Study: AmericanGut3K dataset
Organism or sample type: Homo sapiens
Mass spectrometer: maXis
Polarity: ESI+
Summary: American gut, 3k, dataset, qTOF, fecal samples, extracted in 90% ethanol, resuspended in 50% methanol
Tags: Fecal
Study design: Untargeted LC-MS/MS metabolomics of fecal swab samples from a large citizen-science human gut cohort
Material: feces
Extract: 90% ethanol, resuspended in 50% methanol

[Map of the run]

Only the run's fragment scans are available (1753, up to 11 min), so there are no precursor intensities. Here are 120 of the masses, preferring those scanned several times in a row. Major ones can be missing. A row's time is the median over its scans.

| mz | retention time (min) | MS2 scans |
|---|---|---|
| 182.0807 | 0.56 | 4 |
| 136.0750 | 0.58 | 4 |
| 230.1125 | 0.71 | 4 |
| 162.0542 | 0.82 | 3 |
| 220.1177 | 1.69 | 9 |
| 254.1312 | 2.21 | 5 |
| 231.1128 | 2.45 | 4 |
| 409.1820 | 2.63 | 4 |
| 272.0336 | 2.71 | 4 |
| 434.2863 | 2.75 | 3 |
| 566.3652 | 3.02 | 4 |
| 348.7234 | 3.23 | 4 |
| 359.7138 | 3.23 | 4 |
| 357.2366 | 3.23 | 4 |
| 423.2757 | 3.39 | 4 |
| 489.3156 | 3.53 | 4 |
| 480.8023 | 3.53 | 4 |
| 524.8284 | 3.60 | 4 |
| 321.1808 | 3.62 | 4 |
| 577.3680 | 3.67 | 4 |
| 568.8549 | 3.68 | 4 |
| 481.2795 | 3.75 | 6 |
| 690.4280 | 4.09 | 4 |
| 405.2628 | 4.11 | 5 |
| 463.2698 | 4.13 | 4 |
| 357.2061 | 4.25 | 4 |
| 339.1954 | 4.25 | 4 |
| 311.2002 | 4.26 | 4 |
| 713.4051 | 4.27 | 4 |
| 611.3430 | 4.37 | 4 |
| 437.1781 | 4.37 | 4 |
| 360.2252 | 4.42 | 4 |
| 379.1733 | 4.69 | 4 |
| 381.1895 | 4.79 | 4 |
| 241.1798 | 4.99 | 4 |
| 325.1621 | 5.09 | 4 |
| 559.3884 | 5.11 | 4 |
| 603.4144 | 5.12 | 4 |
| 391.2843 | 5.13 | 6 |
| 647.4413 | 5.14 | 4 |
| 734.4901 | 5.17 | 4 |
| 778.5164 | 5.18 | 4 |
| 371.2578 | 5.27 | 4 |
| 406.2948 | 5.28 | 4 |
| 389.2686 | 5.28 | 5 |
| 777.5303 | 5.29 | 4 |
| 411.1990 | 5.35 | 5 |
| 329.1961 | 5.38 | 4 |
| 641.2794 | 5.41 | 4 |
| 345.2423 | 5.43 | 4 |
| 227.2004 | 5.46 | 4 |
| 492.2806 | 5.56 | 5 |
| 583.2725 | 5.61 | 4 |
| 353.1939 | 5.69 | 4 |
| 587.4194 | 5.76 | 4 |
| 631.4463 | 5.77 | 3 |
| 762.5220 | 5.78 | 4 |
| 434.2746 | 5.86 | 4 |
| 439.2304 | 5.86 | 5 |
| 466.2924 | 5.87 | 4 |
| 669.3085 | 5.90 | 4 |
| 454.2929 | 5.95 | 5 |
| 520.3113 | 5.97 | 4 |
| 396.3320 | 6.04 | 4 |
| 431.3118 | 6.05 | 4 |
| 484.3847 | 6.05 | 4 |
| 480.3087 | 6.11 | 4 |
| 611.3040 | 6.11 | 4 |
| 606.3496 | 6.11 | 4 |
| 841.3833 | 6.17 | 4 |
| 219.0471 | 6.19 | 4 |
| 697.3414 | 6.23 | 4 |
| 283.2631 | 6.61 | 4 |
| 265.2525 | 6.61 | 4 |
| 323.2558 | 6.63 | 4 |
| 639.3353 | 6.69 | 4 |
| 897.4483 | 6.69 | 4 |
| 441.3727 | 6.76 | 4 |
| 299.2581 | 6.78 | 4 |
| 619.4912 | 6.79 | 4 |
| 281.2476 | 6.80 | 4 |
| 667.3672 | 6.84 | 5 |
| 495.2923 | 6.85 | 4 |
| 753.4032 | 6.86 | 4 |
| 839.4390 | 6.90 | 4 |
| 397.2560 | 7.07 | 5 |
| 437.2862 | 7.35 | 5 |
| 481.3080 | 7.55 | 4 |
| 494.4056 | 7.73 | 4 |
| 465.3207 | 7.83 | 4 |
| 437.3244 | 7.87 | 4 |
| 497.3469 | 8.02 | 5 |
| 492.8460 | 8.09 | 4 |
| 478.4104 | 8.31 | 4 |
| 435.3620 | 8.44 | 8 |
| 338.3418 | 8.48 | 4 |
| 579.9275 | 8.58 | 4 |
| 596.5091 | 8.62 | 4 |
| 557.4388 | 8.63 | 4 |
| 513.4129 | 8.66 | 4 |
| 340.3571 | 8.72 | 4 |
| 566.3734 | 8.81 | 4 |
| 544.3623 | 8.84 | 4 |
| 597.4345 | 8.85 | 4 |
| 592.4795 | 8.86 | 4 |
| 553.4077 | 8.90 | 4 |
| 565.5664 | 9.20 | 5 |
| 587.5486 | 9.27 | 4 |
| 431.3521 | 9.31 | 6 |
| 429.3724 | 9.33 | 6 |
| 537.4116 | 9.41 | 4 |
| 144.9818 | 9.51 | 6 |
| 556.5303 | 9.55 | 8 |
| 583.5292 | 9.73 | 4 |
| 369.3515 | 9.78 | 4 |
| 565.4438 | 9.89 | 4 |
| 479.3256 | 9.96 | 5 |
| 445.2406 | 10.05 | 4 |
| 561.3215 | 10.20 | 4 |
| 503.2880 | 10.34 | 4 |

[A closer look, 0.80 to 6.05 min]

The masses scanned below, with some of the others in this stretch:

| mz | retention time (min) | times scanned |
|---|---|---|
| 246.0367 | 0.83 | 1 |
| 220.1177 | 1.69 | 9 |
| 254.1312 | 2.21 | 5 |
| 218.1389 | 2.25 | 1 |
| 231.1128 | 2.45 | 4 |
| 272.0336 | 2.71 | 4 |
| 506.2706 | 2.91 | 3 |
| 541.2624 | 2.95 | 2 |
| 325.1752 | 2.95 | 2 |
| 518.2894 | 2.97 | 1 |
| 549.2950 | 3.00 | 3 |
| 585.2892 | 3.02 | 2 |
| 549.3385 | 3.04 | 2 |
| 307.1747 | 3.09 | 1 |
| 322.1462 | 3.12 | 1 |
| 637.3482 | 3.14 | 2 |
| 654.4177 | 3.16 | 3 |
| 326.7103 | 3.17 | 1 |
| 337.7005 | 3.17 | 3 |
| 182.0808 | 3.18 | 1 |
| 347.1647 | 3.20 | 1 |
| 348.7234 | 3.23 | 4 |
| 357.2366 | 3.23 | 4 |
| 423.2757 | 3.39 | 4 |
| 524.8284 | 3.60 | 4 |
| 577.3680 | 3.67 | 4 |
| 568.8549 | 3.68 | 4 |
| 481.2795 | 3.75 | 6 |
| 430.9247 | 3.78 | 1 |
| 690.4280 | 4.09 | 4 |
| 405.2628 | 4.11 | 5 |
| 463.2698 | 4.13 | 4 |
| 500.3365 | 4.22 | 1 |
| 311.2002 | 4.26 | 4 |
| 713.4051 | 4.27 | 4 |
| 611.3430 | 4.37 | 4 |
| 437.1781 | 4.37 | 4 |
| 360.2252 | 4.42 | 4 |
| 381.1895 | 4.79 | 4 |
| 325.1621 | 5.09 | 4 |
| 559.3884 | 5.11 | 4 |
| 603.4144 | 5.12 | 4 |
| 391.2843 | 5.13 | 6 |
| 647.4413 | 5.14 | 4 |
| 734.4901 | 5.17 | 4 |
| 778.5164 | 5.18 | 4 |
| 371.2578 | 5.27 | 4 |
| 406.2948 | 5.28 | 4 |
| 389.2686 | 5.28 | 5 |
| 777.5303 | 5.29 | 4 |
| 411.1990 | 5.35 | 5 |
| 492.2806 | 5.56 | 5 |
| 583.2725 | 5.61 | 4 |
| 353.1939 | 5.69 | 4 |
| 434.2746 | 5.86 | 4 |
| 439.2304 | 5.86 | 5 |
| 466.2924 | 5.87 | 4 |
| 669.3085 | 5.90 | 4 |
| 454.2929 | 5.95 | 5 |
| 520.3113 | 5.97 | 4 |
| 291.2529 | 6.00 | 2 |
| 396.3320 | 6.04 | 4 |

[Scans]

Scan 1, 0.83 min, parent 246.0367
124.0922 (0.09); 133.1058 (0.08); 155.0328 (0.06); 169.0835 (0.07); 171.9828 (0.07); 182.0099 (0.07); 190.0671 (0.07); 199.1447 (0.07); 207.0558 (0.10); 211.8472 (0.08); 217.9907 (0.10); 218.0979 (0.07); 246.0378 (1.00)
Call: Ion formula C10H9NNaO5+; adduct and structure open. This ion alone may not settle the call.

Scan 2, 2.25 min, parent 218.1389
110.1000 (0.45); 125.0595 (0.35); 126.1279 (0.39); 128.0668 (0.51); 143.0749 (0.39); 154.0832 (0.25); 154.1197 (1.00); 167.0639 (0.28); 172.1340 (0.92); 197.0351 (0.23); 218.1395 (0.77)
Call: Ion formula C10H20NO4+; adduct and structure open.

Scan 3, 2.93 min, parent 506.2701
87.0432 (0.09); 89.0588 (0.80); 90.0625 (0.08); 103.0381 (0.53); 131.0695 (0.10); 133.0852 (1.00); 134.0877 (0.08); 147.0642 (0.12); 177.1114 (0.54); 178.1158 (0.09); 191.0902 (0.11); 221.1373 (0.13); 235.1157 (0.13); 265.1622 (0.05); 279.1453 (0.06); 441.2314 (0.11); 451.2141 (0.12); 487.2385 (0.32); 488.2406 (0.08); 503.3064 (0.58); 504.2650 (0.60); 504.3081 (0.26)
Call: Small ions: 103.0381 C4H7O3+, 89.0588 C4H9O2+, 87.0432 C4H7O2+.

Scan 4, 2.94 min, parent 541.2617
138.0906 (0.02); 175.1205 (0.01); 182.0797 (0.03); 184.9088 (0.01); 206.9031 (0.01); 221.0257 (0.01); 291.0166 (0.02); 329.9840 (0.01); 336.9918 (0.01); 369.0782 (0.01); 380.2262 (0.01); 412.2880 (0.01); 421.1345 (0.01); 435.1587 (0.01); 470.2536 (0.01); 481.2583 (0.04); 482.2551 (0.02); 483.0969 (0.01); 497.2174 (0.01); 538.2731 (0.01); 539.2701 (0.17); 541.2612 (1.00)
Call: Tentative composition C22H46KO12+. This scan alone may not settle the call.

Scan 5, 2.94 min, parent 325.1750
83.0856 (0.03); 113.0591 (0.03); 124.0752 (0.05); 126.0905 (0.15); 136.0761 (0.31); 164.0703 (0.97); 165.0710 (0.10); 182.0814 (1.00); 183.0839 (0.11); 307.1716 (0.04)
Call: Tentative composition C16H25N2O5+. This ion alone may not settle the call.
Peak formulas, by exact mass: m/z 124.0752 C7H10NO+; m/z 126.0905 C7H12NO+; m/z 136.0761 C8H10NO+; m/z 164.0703 C9H10NO2+; m/z 182.0814 C9H12NO3+

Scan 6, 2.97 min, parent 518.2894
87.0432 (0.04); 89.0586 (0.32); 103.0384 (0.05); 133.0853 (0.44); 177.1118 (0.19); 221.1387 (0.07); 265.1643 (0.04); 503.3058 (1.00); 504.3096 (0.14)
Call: Small ions: 103.0384 C4H7O3+, 89.0586 C4H9O2+.

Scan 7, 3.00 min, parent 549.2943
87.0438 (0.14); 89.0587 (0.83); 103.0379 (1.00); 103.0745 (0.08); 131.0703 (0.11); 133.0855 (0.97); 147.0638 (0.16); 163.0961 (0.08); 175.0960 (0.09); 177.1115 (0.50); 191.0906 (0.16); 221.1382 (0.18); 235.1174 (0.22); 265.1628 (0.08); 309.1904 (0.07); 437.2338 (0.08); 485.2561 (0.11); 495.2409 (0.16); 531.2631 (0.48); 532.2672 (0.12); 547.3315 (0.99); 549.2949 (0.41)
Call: Small ions: 131.0703 C6H11O3+, 103.0379 C4H7O3+, 89.0587 C4H9O2+, 87.0438 C4H7O2+.

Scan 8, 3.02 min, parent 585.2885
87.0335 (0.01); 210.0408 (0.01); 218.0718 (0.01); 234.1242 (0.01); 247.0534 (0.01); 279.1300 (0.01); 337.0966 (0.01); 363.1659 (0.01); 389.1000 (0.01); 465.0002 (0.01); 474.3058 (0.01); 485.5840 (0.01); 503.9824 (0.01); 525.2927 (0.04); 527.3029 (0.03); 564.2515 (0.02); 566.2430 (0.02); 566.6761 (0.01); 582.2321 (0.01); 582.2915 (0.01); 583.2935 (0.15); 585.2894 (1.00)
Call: Tentative composition C24H50KO13+. This scan alone may not settle the call.

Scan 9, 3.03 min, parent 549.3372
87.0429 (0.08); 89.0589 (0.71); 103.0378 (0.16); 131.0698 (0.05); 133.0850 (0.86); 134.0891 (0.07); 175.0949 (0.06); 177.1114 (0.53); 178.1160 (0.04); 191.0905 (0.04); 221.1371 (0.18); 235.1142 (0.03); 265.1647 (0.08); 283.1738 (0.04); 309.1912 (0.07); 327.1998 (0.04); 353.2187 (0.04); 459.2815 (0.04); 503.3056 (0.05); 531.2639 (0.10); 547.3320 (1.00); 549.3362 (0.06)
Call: Small ions: 103.0378 C4H7O3+, 89.0589 C4H9O2+, 87.0429 C4H7O2+.

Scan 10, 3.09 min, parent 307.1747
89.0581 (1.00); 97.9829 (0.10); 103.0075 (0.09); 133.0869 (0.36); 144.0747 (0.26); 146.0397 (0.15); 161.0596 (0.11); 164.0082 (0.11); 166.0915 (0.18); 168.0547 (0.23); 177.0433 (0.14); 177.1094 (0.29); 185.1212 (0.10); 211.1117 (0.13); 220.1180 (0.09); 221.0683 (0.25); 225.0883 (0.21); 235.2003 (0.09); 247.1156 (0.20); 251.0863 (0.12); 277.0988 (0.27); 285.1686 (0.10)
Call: Tentative composition C14H27O7+. Some main peaks are unassigned, so the spectrum may be mixed.

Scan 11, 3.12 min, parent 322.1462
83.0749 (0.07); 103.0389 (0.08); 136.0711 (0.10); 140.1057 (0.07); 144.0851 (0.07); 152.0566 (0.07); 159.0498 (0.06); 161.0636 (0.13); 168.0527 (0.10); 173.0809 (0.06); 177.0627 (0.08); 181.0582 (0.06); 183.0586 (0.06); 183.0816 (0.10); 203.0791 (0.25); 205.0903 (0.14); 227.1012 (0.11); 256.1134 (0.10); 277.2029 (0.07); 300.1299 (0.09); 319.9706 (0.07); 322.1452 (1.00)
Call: Small ions: 103.0389 C4H7O3+.

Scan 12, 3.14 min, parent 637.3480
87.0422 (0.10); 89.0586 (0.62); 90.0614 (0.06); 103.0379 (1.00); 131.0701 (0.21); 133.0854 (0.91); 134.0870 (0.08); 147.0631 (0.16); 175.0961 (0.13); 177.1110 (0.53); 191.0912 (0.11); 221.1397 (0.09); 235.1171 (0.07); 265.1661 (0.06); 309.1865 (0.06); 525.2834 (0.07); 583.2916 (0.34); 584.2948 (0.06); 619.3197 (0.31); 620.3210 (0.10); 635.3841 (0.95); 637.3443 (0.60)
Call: Small ions: 103.0379 C4H7O3+, 89.0586 C4H9O2+.

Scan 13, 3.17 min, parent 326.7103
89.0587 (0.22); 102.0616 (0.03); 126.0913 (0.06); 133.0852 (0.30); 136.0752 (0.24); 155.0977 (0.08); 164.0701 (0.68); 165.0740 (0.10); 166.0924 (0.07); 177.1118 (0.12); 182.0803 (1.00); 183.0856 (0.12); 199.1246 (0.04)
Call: Small ions: 126.0913 C7H12NO+, 89.0587 C4H9O2+.

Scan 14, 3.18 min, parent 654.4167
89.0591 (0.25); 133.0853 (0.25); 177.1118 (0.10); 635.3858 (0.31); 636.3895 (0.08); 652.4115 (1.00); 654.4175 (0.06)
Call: Tentatively HO-PEG14-OH, OCCOCCOCCOCCOCCOCCOCCOCCOCCOCCOCCOCCOCCOCCO (C28H58O15, [M+NH4]+). The selected precursor is its M+2 isotope peak.

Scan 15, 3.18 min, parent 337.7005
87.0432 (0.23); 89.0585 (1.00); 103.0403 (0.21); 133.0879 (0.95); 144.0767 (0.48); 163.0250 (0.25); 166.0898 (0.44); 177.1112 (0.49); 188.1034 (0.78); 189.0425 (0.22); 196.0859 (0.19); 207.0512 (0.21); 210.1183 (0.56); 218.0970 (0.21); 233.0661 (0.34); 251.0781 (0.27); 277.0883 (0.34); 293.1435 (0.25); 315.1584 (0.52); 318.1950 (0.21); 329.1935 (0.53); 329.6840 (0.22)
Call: Small ions: 89.0585 C4H9O2+, 87.0432 C4H7O2+.

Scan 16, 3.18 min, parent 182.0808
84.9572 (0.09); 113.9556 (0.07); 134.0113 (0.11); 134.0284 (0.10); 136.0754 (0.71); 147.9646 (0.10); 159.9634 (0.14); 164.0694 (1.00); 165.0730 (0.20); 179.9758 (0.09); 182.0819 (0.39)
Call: C9H12NO3+; most likely C9H11NO3 as [M+H]+. No structure assigned. This scan alone may not settle the call.
Peak formulas, by exact mass: m/z 136.0754 C8H10NO+ loss of CH2O2; m/z 164.0694 C9H10NO2+ loss of H2O; m/z 182.0819 C9H12NO3+ precursor

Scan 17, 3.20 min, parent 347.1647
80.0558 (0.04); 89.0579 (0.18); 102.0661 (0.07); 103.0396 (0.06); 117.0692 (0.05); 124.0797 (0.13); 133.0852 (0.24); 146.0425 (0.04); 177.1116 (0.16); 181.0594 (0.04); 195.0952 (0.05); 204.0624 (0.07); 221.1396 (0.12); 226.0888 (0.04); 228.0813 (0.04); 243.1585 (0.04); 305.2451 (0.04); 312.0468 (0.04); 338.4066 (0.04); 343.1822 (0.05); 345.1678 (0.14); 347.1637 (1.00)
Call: Small ions: 117.0692 C9H9+, 103.0396 C4H7O3+.

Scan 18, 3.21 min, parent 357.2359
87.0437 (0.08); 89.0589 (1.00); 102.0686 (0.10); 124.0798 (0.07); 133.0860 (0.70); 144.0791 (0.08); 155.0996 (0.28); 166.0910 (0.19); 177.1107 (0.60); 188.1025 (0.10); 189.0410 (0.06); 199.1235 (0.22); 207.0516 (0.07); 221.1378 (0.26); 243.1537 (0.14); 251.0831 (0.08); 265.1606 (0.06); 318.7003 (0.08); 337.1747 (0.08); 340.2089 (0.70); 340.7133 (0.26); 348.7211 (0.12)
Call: Precursor loses NH3 to 340.2089. Small ions: 133.0860 C6H13O3+, 89.0589 C4H9O2+, 87.0437 C4H7O2+.

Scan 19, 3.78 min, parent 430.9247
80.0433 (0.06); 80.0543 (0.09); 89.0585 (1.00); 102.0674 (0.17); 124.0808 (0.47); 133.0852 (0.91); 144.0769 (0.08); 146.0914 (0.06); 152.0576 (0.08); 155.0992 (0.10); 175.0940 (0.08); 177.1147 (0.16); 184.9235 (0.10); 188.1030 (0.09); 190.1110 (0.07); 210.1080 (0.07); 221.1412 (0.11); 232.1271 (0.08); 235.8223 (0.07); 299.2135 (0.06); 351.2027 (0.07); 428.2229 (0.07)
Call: Small ions: 146.0914 C5H12N3O2+, 89.0585 C4H9O2+.

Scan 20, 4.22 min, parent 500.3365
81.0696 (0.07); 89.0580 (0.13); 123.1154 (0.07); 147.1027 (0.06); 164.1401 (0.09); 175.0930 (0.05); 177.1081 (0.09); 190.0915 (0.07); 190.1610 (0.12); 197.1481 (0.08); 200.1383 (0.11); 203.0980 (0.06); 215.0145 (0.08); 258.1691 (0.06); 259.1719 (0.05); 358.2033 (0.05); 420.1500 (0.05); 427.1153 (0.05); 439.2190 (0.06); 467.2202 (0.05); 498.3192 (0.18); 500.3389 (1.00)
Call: Small ions: 81.0696 C6H9+.

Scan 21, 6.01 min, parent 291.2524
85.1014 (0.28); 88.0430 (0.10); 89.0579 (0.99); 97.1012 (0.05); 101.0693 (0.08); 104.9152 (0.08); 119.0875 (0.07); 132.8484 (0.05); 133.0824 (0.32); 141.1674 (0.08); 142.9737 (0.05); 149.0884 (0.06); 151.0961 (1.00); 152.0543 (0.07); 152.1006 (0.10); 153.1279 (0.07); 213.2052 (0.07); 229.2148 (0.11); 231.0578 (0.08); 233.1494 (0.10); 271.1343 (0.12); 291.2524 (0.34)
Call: Ion formula C16H35O4+; adduct and structure open. This scan alone may not settle the call.

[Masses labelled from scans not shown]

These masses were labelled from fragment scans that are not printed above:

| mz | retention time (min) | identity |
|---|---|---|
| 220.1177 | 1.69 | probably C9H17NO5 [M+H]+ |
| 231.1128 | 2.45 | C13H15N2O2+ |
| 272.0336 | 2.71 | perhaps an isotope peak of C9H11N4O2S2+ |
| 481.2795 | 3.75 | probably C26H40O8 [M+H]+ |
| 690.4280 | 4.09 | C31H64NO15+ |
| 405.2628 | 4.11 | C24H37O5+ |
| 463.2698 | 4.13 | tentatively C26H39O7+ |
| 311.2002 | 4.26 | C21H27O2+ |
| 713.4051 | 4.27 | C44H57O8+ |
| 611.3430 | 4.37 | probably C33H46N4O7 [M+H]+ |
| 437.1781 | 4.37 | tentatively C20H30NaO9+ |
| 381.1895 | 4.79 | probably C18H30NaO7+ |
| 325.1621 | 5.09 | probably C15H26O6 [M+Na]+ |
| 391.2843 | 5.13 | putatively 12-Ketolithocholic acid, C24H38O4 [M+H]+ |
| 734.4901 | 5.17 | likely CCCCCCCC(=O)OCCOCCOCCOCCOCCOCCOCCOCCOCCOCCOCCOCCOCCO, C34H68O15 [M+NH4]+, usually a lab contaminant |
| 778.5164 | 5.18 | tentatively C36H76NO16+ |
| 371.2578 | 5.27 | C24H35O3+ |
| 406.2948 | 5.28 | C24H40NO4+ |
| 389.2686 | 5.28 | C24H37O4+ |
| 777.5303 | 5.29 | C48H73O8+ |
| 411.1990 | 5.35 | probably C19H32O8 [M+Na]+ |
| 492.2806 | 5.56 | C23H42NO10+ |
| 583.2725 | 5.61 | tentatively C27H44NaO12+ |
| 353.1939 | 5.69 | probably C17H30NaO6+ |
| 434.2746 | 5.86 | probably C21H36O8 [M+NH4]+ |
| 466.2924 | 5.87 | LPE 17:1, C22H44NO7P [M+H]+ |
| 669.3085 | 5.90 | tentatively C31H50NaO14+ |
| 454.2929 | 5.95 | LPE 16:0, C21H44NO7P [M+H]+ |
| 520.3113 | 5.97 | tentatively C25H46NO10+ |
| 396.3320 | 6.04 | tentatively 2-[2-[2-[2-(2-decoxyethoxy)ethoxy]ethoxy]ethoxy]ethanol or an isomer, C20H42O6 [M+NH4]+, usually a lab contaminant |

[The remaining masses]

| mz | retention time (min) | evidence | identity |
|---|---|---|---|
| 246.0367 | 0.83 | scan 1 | probably C10H9NNaO5+ |
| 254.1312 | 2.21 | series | probably an ethoxylated polymer, in a series with steps of C2H4O |
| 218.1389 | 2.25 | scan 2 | probably C10H20NO4+ |
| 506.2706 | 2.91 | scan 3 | unlabelled |
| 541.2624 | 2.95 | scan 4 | tentatively C22H46KO12+, in a PEG-type series, so probably a contaminant |
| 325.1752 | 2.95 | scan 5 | tentatively C16H25N2O5+ |
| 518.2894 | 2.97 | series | probably an ethoxylated polymer, in a series with steps of C2H4O |
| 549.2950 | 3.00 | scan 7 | unlabelled |
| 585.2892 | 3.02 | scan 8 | tentatively C24H50KO13+, in a PEG-type series, so probably a contaminant |
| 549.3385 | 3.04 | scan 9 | unlabelled |
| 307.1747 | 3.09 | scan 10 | tentatively C14H27O7+ (the spectrum may be mixed) |
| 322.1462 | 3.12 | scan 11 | unlabelled |
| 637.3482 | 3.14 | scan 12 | unlabelled |
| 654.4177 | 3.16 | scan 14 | perhaps an isotope peak of C28H62NO15+ |
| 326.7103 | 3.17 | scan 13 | unlabelled |
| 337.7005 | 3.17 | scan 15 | unlabelled |
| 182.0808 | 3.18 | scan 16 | probably C9H11NO3 [M+H]+ |
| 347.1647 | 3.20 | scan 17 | unlabelled |
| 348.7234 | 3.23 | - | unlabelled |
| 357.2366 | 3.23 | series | probably an ethoxylated polymer, in a series with steps of C2H4O |
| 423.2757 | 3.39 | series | probably an ethoxylated polymer, in a series with steps of C2H4O |
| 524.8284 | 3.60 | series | probably an ethoxylated polymer, in a series with steps of C2H4O |
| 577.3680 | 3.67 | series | probably an ethoxylated polymer, in a series with steps of C2H4O |
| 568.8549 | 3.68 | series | probably an ethoxylated polymer, in a series with steps of C2H4O |
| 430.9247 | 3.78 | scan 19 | unlabelled |
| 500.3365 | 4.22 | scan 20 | unlabelled |
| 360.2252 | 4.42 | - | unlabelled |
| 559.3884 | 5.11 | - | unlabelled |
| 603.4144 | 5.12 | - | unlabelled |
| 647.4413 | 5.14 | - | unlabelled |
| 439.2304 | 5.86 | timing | probably [M+Na]+ of the molecule that gives 434.2746 (C21H36O8) |
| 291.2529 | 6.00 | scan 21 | probably C16H35O4+ |

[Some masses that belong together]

- At 5.86 min, 2 masses probably come from one molecule, C21H36O8: 434.2746 [M+NH4]+ and 439.2304 [M+Na]+.